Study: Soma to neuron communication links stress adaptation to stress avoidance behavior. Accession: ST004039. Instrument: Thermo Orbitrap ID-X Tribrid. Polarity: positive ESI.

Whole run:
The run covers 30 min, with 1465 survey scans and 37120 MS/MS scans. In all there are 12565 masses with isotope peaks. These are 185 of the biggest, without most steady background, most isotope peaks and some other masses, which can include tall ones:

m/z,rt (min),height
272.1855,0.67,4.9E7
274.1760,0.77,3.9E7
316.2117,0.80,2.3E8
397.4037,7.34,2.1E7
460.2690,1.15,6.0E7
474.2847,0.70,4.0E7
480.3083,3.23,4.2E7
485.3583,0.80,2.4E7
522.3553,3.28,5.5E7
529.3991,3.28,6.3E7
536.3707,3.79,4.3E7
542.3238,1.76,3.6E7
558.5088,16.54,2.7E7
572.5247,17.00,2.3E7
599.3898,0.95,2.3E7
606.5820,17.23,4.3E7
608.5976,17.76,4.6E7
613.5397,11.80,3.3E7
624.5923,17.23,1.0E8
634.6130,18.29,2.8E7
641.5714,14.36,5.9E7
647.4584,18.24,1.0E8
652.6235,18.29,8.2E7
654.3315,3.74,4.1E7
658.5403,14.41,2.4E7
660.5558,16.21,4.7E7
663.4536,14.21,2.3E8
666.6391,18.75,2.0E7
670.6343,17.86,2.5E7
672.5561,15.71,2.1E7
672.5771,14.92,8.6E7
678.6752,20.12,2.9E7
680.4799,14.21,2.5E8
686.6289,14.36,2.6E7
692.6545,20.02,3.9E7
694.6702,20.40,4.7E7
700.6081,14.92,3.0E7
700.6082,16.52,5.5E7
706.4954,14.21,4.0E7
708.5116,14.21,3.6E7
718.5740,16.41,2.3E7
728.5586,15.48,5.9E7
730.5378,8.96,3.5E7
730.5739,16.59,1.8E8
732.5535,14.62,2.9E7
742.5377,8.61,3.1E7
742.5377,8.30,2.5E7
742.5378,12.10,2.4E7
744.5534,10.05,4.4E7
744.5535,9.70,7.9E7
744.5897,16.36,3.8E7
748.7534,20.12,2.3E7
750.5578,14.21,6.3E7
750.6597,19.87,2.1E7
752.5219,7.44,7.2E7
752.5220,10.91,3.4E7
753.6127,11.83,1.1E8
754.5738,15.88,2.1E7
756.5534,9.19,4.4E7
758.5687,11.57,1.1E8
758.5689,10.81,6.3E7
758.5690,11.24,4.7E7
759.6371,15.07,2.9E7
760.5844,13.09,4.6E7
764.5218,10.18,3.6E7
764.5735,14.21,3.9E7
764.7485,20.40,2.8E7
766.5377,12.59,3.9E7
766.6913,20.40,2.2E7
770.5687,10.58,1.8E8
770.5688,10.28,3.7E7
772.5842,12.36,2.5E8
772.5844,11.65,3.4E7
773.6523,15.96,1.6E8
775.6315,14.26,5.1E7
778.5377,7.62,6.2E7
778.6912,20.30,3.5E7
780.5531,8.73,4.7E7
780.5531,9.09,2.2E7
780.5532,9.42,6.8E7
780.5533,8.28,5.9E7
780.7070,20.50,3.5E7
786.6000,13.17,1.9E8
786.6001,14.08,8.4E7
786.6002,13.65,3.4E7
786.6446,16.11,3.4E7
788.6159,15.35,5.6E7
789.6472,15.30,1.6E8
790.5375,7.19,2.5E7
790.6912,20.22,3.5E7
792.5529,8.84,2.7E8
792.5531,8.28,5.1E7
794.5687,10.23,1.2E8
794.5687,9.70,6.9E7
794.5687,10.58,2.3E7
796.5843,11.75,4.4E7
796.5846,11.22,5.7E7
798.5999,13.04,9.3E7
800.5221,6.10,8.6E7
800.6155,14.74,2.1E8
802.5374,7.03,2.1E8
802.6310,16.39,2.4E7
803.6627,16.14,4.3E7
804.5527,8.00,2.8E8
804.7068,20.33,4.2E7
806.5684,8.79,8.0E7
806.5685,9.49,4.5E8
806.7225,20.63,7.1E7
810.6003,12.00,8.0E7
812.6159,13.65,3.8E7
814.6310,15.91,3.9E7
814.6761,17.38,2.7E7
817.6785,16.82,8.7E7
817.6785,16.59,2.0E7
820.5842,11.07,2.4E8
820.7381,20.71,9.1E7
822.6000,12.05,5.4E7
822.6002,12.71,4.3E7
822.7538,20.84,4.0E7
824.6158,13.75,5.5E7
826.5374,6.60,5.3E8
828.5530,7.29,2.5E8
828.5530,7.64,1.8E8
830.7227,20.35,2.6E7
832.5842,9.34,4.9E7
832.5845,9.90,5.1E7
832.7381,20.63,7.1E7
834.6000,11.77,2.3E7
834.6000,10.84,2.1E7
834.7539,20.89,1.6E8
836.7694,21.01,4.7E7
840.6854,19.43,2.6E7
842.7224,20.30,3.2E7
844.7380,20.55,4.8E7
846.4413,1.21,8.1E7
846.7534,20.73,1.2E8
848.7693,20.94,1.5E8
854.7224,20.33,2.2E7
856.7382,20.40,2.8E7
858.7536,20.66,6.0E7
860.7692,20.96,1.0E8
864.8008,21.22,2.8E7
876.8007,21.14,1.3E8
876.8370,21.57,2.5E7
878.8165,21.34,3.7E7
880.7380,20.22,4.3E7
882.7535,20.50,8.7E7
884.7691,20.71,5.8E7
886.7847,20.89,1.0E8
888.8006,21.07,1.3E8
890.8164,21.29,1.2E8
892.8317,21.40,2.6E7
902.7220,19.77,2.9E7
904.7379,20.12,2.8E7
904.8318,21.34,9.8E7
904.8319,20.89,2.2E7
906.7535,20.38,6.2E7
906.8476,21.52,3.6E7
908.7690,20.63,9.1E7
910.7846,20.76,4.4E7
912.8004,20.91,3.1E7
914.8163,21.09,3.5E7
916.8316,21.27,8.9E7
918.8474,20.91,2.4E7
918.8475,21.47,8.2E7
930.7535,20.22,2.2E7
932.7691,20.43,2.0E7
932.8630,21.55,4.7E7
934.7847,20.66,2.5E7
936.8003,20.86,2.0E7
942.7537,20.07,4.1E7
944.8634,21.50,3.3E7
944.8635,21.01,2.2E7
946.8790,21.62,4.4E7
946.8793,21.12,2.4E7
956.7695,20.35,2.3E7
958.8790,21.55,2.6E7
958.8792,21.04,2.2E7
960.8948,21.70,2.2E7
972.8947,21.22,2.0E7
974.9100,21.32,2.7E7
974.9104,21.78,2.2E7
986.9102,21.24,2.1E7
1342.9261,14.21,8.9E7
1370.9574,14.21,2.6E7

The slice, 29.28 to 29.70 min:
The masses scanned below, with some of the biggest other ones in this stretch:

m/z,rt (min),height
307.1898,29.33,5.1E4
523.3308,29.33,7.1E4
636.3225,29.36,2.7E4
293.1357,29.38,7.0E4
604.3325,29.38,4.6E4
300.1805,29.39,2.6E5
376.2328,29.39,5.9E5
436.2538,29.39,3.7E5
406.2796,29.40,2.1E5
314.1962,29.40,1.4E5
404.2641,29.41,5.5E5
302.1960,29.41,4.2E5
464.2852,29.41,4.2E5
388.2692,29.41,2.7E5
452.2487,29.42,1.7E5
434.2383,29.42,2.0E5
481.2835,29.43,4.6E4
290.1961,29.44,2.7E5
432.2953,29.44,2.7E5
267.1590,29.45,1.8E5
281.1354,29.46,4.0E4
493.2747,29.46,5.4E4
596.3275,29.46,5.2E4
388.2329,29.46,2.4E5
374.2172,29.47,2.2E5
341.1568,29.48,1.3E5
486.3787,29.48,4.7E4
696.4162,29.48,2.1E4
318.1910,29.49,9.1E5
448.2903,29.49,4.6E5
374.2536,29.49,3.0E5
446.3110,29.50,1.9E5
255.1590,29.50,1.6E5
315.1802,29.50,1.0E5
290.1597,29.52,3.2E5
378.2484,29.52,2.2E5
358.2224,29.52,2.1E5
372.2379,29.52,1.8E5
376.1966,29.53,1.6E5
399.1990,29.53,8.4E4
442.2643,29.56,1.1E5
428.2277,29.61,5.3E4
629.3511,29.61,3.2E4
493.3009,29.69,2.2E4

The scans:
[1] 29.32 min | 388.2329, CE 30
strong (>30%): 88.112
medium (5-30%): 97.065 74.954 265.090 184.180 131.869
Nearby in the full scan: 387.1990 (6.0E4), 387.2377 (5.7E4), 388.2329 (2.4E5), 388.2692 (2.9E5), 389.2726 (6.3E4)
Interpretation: Best ion formula, uncertain: C19H34NO7+. A better scan would help confirm this. Estimated probability 0.86. The spectrum may be mixed.
Peak formulas, by exact mass:
97.065 C6H9O+
88.112 C5H14N+

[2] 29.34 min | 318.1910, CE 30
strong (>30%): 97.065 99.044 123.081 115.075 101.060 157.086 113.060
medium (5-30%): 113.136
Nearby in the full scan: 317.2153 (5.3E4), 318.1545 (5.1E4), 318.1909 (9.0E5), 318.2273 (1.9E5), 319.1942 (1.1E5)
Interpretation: Best ion formula, uncertain: C15H28NO6+. Estimated probability 0.87.
Peak formulas, by exact mass:
157.086 C8H13O3+
123.081 C8H11O+
115.075 C6H11O2+
113.060 C6H9O2+
101.060 C5H9O2+
99.044 C5H7O2+
97.065 C6H9O+

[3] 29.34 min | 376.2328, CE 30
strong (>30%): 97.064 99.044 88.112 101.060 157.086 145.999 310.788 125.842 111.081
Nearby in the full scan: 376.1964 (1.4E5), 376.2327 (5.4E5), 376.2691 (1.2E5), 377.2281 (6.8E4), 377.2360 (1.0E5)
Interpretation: Best ion formula, uncertain: C18H34NO7+. Estimated probability 0.85.
Peak formulas, by exact mass:
157.086 C8H13O3+
101.060 C5H9O2+
99.044 C5H7O2+
97.064 C6H9O+
88.112 C5H14N+

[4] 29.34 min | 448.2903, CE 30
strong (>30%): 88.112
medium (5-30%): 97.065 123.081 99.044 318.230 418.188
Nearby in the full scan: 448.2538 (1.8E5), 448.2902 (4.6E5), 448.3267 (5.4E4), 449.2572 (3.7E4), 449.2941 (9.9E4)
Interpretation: Best ion formula, uncertain: C22H42NO8+. Estimated probability 0.51.
Peak formulas, by exact mass:
123.081 C8H11O+
99.044 C5H7O2+
97.065 C6H9O+
88.112 C5H14N+

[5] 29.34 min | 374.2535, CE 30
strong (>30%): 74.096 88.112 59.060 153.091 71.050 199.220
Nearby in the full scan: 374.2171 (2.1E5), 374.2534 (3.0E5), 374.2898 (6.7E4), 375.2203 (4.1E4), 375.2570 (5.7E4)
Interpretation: Best ion formula, uncertain: C19H36NO6+. A better scan would help confirm this. Estimated probability 0.84. The spectrum may be mixed.
Peak formulas, by exact mass:
153.091 C9H13O2+
88.112 C5H14N+
74.096 C4H12N+
71.050 C4H7O+

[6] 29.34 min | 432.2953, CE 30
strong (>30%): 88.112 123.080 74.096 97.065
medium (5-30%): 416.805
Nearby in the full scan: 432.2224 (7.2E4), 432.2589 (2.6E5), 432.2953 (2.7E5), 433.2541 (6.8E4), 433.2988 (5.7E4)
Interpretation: Best ion formula, uncertain: C22H42NO7+. Estimated probability 0.52. The spectrum may be mixed.
Peak formulas, by exact mass:
123.080 C8H11O+
97.065 C6H9O+
88.112 C5H14N+
74.096 C4H12N+

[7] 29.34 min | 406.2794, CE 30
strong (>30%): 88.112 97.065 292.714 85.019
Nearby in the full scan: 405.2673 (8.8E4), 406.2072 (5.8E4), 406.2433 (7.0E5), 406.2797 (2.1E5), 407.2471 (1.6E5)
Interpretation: Best ion formula, uncertain: C20H40NO7+. A better scan would help confirm this. Estimated probability 0.82. The spectrum may be mixed.
Peak formulas, by exact mass:
97.065 C6H9O+
88.112 C5H14N+

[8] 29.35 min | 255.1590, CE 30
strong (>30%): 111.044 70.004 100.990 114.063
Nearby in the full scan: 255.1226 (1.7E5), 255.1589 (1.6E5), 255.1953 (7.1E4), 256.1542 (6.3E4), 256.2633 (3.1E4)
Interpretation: The ion is C14H23O4+. A better scan would help confirm this. Estimated probability 0.91. The spectrum may be mixed.
Peak formulas, by exact mass:
111.044 C6H7O2+
Chance of each structure for C14H22O4 [M+H]+:
CC(=O)OCC1C(C)C=CC(C)C1COC(C)=O, p=0.07
COC(=O)CC1(C)OCC2(CC=C(C)CC2)CO1, p=0.03
not listed, p=0.90

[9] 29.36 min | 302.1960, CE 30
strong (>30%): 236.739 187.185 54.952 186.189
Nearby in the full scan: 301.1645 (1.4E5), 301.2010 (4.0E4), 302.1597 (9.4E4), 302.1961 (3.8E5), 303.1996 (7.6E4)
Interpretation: Best ion formula, uncertain: C15H28NO5+. A better scan would help confirm this. Some main peaks are unassigned, so the spectrum may be mixed.

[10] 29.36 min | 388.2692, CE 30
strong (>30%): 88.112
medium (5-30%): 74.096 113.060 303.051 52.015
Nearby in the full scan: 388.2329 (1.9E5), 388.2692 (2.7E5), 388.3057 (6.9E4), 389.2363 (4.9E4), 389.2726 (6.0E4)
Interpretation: Best ion formula, uncertain: C20H38NO6+. Estimated probability 0.71. The spectrum may be mixed.
Peak formulas, by exact mass:
113.060 C6H9O2+
88.112 C5H14N+
74.096 C4H12N+

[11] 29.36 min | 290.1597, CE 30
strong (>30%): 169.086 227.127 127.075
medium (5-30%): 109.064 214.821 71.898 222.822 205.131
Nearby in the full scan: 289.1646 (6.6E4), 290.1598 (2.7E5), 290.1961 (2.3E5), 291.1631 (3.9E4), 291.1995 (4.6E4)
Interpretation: Best ion formula, uncertain: C13H24NO6+. Estimated probability 0.84. The spectrum may be mixed.
Peak formulas, by exact mass:
227.127 C12H19O4+ (loss of CH5NO2)
169.086 C9H13O3+
127.075 C7H11O2+
109.064 C7H9O+

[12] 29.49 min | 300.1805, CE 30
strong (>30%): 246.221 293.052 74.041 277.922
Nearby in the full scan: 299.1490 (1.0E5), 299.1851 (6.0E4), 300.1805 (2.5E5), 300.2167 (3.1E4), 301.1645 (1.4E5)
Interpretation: Best ion formula, uncertain: C15H26NO5+. Some main peaks are unassigned, so the spectrum may be mixed.

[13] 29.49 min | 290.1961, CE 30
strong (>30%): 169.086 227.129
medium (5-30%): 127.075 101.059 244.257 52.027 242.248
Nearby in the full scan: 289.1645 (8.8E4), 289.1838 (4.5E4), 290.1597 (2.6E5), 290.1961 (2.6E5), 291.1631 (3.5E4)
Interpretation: Best ion formula, uncertain: C14H28NO5+. A better scan would help confirm this. Some main peaks are unassigned, so the spectrum may be mixed. The spectrum may be mixed.

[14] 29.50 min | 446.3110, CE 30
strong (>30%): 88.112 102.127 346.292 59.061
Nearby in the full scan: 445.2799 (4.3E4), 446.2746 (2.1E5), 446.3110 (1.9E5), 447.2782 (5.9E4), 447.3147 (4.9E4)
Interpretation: Best ion formula, uncertain: C23H44NO7+. A better scan would help confirm this. Estimated probability 0.72. The spectrum may be mixed.
Peak formulas, by exact mass:
102.127 C6H16N+
88.112 C5H14N+

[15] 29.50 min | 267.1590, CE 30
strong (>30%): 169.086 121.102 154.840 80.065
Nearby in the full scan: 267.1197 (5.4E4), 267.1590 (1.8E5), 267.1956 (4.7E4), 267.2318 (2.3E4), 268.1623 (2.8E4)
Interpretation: Best ion formula, uncertain: C15H23O4+. Estimated probability 0.77.
Peak formulas, by exact mass:
169.086 C9H13O3+ (loss of C6H10O)
121.102 C9H13+

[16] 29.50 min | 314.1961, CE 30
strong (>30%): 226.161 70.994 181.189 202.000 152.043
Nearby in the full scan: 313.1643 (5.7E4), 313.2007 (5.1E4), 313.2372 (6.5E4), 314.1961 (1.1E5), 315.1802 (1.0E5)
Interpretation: Best ion formula, uncertain: C16H28NO5+. This ion alone may not settle the call. Some main peaks are unassigned, so the spectrum may be mixed. The spectrum may be mixed.

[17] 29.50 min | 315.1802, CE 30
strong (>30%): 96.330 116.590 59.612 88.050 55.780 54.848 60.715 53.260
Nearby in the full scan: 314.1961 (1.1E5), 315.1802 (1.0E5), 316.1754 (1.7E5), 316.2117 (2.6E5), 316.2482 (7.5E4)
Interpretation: Best ion formula, uncertain: C16H27O6+. This ion alone may not settle the call. Some main peaks are unassigned, so the spectrum may be mixed.

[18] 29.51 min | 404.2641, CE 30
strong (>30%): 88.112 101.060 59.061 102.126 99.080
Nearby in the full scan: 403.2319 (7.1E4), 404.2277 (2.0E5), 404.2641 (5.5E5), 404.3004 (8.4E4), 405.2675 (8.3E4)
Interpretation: Best ion formula, uncertain: C20H38NO7+. A better scan would help confirm this. Estimated probability 0.88.
Peak formulas, by exact mass:
101.060 C5H9O2+
99.080 C6H11O+
88.112 C5H14N+

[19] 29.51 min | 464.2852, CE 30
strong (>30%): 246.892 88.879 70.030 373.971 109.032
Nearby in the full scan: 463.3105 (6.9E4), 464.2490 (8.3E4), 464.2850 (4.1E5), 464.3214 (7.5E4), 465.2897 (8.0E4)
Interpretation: Best ion formula, uncertain: C22H42NO9+. This ion alone may not settle the call. Some main peaks are unassigned, so the spectrum may be mixed.

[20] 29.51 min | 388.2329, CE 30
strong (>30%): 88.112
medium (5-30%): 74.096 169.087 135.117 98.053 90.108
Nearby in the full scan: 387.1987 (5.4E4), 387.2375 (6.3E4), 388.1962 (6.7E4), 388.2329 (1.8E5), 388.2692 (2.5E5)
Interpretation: Best ion formula, uncertain: C19H34NO7+. A better scan would help confirm this. Estimated probability 0.86. The spectrum may be mixed.
Peak formulas, by exact mass:
135.117 C10H15+
88.112 C5H14N+
74.096 C4H12N+

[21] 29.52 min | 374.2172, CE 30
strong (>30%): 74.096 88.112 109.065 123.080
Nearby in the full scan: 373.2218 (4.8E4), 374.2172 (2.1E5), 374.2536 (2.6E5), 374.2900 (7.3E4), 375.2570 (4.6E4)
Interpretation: Best ion formula, uncertain: C18H32NO7+. A better scan would help confirm this. Estimated probability 0.71. The spectrum may be mixed.
Peak formulas, by exact mass:
123.080 C8H11O+
109.065 C7H9O+
88.112 C5H14N+
74.096 C4H12N+

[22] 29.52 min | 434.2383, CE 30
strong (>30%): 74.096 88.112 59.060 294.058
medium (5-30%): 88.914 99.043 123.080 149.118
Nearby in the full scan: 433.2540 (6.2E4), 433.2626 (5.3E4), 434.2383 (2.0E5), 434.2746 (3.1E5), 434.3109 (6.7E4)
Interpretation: Best ion formula, uncertain: C20H36NO9+. A better scan would help confirm this. Estimated probability 0.77. The spectrum may be mixed.
Peak formulas, by exact mass:
123.080 C8H11O+
99.043 C5H7O2+
88.112 C5H14N+
74.096 C4H12N+

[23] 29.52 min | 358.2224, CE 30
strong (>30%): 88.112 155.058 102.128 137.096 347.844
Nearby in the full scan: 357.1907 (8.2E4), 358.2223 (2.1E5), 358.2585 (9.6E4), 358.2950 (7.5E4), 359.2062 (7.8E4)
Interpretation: Best ion formula, uncertain: C18H32NO6+. A better scan would help confirm this. Estimated probability 0.86. The spectrum may be mixed.
Peak formulas, by exact mass:
155.058 C7H9NO3+•
137.096 C9H13O+
102.128 C6H16N+
88.112 C5H14N+

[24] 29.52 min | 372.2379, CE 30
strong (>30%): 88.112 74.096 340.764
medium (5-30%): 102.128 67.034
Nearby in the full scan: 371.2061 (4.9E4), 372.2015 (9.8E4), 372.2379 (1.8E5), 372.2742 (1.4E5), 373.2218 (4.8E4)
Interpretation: Best ion formula, uncertain: C19H34NO6+. Estimated probability 0.50. The spectrum may be mixed.
Peak formulas, by exact mass:
102.128 C6H16N+
88.112 C5H14N+
74.096 C4H12N+

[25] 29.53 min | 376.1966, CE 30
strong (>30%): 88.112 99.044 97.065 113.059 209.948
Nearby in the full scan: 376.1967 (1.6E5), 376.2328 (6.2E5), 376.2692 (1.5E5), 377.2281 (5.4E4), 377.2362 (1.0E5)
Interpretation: Best ion formula, uncertain: C17H30NO8+. Estimated probability 0.57. The spectrum may be mixed.
Peak formulas, by exact mass:
113.059 C6H9O2+
99.044 C5H7O2+
97.065 C6H9O+
88.112 C5H14N+

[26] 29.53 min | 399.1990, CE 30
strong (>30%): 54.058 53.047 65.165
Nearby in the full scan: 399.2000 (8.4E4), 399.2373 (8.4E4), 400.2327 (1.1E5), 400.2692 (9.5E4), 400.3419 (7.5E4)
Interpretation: Best ion formula, uncertain: C18H32NaO8+. This ion alone may not settle the call. Some main peaks are unassigned, so the spectrum may be mixed. The spectrum may be mixed.

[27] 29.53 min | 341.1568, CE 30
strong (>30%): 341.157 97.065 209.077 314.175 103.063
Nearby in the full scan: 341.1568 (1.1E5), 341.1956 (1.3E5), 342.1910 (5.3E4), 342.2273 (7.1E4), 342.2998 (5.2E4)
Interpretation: Best ion formula, uncertain: C15H26NaO7+. This ion alone may not settle the call. Estimated probability 0.89. The spectrum may be mixed.
Peak formulas, by exact mass:
341.157 C15H26NaO7+ (precursor)
209.077 C9H14NaO4+
97.065 C6H9O+

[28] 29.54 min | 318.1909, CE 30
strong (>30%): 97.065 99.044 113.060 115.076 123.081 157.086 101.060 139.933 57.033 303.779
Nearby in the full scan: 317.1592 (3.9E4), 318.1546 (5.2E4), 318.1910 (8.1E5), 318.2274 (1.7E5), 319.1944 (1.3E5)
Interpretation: Best ion formula, uncertain: C15H28NO6+. Estimated probability 0.87.
Peak formulas, by exact mass:
157.086 C8H13O3+
123.081 C8H11O+
115.076 C6H11O2+
113.060 C6H9O2+
101.060 C5H9O2+
99.044 C5H7O2+
97.065 C6H9O+
57.033 C3H5O+

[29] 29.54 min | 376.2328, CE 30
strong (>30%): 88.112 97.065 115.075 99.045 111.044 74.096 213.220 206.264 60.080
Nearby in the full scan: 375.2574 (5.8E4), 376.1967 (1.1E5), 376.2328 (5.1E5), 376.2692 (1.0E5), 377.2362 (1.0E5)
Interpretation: Best ion formula, uncertain: C18H34NO7+. Estimated probability 0.73.
Peak formulas, by exact mass:
213.220 C14H29O+
115.075 C6H11O2+
111.044 C6H7O2+
99.045 C5H7O2+
97.065 C6H9O+
88.112 C5H14N+
74.096 C4H12N+
60.080 C3H10N+

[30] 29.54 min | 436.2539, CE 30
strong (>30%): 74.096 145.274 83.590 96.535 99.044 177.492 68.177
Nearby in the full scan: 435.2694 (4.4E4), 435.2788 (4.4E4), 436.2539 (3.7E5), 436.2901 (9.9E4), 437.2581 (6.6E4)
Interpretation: Best ion formula, uncertain: C20H38NO9+. This ion alone may not settle the call. Some main peaks are unassigned, so the spectrum may be mixed.

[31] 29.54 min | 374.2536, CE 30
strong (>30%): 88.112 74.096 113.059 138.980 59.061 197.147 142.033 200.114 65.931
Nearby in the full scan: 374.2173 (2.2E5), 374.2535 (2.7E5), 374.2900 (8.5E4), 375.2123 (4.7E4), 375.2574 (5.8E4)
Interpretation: Best ion formula, uncertain: C19H36NO6+. Estimated probability 0.52. The spectrum may be mixed.
Peak formulas, by exact mass:
142.033 C2H8NO6+
113.059 C6H9O2+
88.112 C5H14N+
74.096 C4H12N+

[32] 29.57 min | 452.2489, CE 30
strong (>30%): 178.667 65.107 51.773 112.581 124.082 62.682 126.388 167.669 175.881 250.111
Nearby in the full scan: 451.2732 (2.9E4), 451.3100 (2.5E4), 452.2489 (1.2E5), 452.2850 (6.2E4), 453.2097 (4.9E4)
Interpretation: Best ion formula, uncertain: C20H38NO10+. This ion alone may not settle the call. Some main peaks are unassigned, so the spectrum may be mixed.

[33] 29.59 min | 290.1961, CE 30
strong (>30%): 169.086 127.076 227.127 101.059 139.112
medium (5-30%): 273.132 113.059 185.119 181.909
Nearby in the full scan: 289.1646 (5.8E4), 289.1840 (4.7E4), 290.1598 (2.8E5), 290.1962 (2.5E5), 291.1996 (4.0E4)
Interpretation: Best ion formula, uncertain: C14H28NO5+. Estimated probability 0.84. The spectrum may be mixed.
Peak formulas, by exact mass:
227.127 C12H19O4+
185.119 C13H15N+•
139.112 C9H15O+
127.076 C7H11O2+
113.059 C6H9O2+
101.059 C5H9O2+

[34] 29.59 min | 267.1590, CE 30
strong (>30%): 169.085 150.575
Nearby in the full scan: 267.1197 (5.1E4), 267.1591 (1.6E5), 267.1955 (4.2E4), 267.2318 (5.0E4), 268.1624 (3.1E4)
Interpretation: Best ion formula, uncertain: C15H23O4+. A better scan would help confirm this. Estimated probability 0.88.
Peak formulas, by exact mass:
169.085 C9H13O3+ (loss of C6H10O)

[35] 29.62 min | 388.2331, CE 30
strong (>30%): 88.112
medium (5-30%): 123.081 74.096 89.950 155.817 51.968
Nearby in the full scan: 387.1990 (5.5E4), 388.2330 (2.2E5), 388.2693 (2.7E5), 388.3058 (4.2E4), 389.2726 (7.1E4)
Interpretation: Best ion formula, uncertain: C19H34NO7+. A better scan would help confirm this. Estimated probability 0.86. The spectrum may be mixed.
Peak formulas, by exact mass:
123.081 C8H11O+
88.112 C5H14N+
74.096 C4H12N+

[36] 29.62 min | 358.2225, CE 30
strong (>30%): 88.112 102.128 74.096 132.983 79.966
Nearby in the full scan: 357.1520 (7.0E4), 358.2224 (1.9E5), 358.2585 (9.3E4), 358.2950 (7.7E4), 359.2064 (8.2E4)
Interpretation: Best ion formula, uncertain: C18H32NO6+. A better scan would help confirm this. Estimated probability 0.83. The spectrum may be mixed.
Peak formulas, by exact mass:
102.128 C6H16N+
88.112 C5H14N+
74.096 C4H12N+

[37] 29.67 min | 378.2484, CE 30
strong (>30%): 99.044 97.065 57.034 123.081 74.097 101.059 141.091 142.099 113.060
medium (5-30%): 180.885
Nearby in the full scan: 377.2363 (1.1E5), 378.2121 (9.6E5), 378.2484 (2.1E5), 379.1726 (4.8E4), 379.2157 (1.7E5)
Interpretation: Best ion formula, uncertain: C18H36NO7+. Estimated probability 0.86. The spectrum may be mixed.
Peak formulas, by exact mass:
141.091 C8H13O2+
123.081 C8H11O+
113.060 C6H9O2+
101.059 C5H9O2+
99.044 C5H7O2+
97.065 C6H9O+
57.034 C3H5O+

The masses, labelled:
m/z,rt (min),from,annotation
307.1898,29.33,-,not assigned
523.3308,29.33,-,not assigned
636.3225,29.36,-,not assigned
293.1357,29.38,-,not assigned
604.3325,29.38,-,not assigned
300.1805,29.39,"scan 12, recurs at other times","tentatively C15H26NO5+ (the spectrum may be mixed) (perhaps background, or a peak's tail)"
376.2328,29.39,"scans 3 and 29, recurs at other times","tentatively C18H34NO7+ (perhaps background, or a peak's tail)"
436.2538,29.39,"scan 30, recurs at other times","tentatively C20H38NO9+ (the spectrum may be mixed) (perhaps background, or a peak's tail)"
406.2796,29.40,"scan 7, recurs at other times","tentatively C20H40NO7+ (the spectrum may be mixed) (perhaps background, or a peak's tail)"
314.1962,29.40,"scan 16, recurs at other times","tentatively C16H28NO5+ (the spectrum may be mixed) (perhaps background, or a peak's tail)"
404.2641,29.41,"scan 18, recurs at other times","tentatively C20H38NO7+ (perhaps background, or a peak's tail)"
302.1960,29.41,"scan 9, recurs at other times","tentatively C15H28NO5+ (the spectrum may be mixed) (perhaps background, or a peak's tail)"
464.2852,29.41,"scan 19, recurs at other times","tentatively C22H42NO9+ (the spectrum may be mixed) (perhaps background, or a peak's tail)"
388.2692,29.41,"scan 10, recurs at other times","tentatively C20H38NO6+ (the spectrum may be mixed) (perhaps background, or a peak's tail)"
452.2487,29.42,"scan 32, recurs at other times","tentatively C20H38NO10+ (the spectrum may be mixed) (perhaps background, or a peak's tail)"
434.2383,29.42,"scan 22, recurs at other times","tentatively C20H36NO9+ (the spectrum may be mixed) (perhaps background, or a peak's tail)"
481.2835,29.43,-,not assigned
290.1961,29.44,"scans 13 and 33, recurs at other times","tentatively C14H28NO5+ (the spectrum may be mixed) (perhaps background, or a peak's tail)"
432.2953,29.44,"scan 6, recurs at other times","tentatively C22H42NO7+ (the spectrum may be mixed) (perhaps background, or a peak's tail)"
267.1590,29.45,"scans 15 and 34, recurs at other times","tentatively C15H23O4+ (perhaps background, or a peak's tail)"
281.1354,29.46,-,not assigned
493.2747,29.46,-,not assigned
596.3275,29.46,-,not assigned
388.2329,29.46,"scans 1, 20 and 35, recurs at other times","tentatively C19H34NO7+ (the spectrum may be mixed) (perhaps background, or a peak's tail)"
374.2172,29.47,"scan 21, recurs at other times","tentatively C18H32NO7+ (the spectrum may be mixed) (perhaps background, or a peak's tail)"
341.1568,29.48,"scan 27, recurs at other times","tentatively C15H26NaO7+ (the spectrum may be mixed) (perhaps background, or a peak's tail)"
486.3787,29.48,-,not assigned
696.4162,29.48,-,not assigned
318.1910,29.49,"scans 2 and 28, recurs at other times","tentatively C15H28NO6+ (perhaps background, or a peak's tail)"
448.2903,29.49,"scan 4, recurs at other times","tentatively C22H42NO8+ (perhaps background, or a peak's tail)"
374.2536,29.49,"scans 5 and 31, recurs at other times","tentatively C19H36NO6+ (the spectrum may be mixed) (perhaps background, or a peak's tail)"
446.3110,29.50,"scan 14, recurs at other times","tentatively C23H44NO7+ (the spectrum may be mixed) (perhaps background, or a peak's tail)"
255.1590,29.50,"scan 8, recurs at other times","probably C14H23O4+ (the spectrum may be mixed) (perhaps background, or a peak's tail)"
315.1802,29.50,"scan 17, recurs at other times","tentatively C16H27O6+ (the spectrum may be mixed) (perhaps background, or a peak's tail)"
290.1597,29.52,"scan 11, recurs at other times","tentatively C13H24NO6+ (the spectrum may be mixed) (perhaps background, or a peak's tail)"
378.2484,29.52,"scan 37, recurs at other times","tentatively C18H36NO7+ (the spectrum may be mixed) (perhaps background, or a peak's tail)"
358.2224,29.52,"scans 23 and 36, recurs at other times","tentatively C18H32NO6+ (the spectrum may be mixed) (perhaps background, or a peak's tail)"
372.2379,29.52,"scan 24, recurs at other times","tentatively C19H34NO6+ (the spectrum may be mixed) (perhaps background, or a peak's tail)"
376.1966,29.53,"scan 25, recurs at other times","tentatively C17H30NO8+ (the spectrum may be mixed) (perhaps background, or a peak's tail)"
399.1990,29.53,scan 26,tentatively C18H32NaO8+ (the spectrum may be mixed)
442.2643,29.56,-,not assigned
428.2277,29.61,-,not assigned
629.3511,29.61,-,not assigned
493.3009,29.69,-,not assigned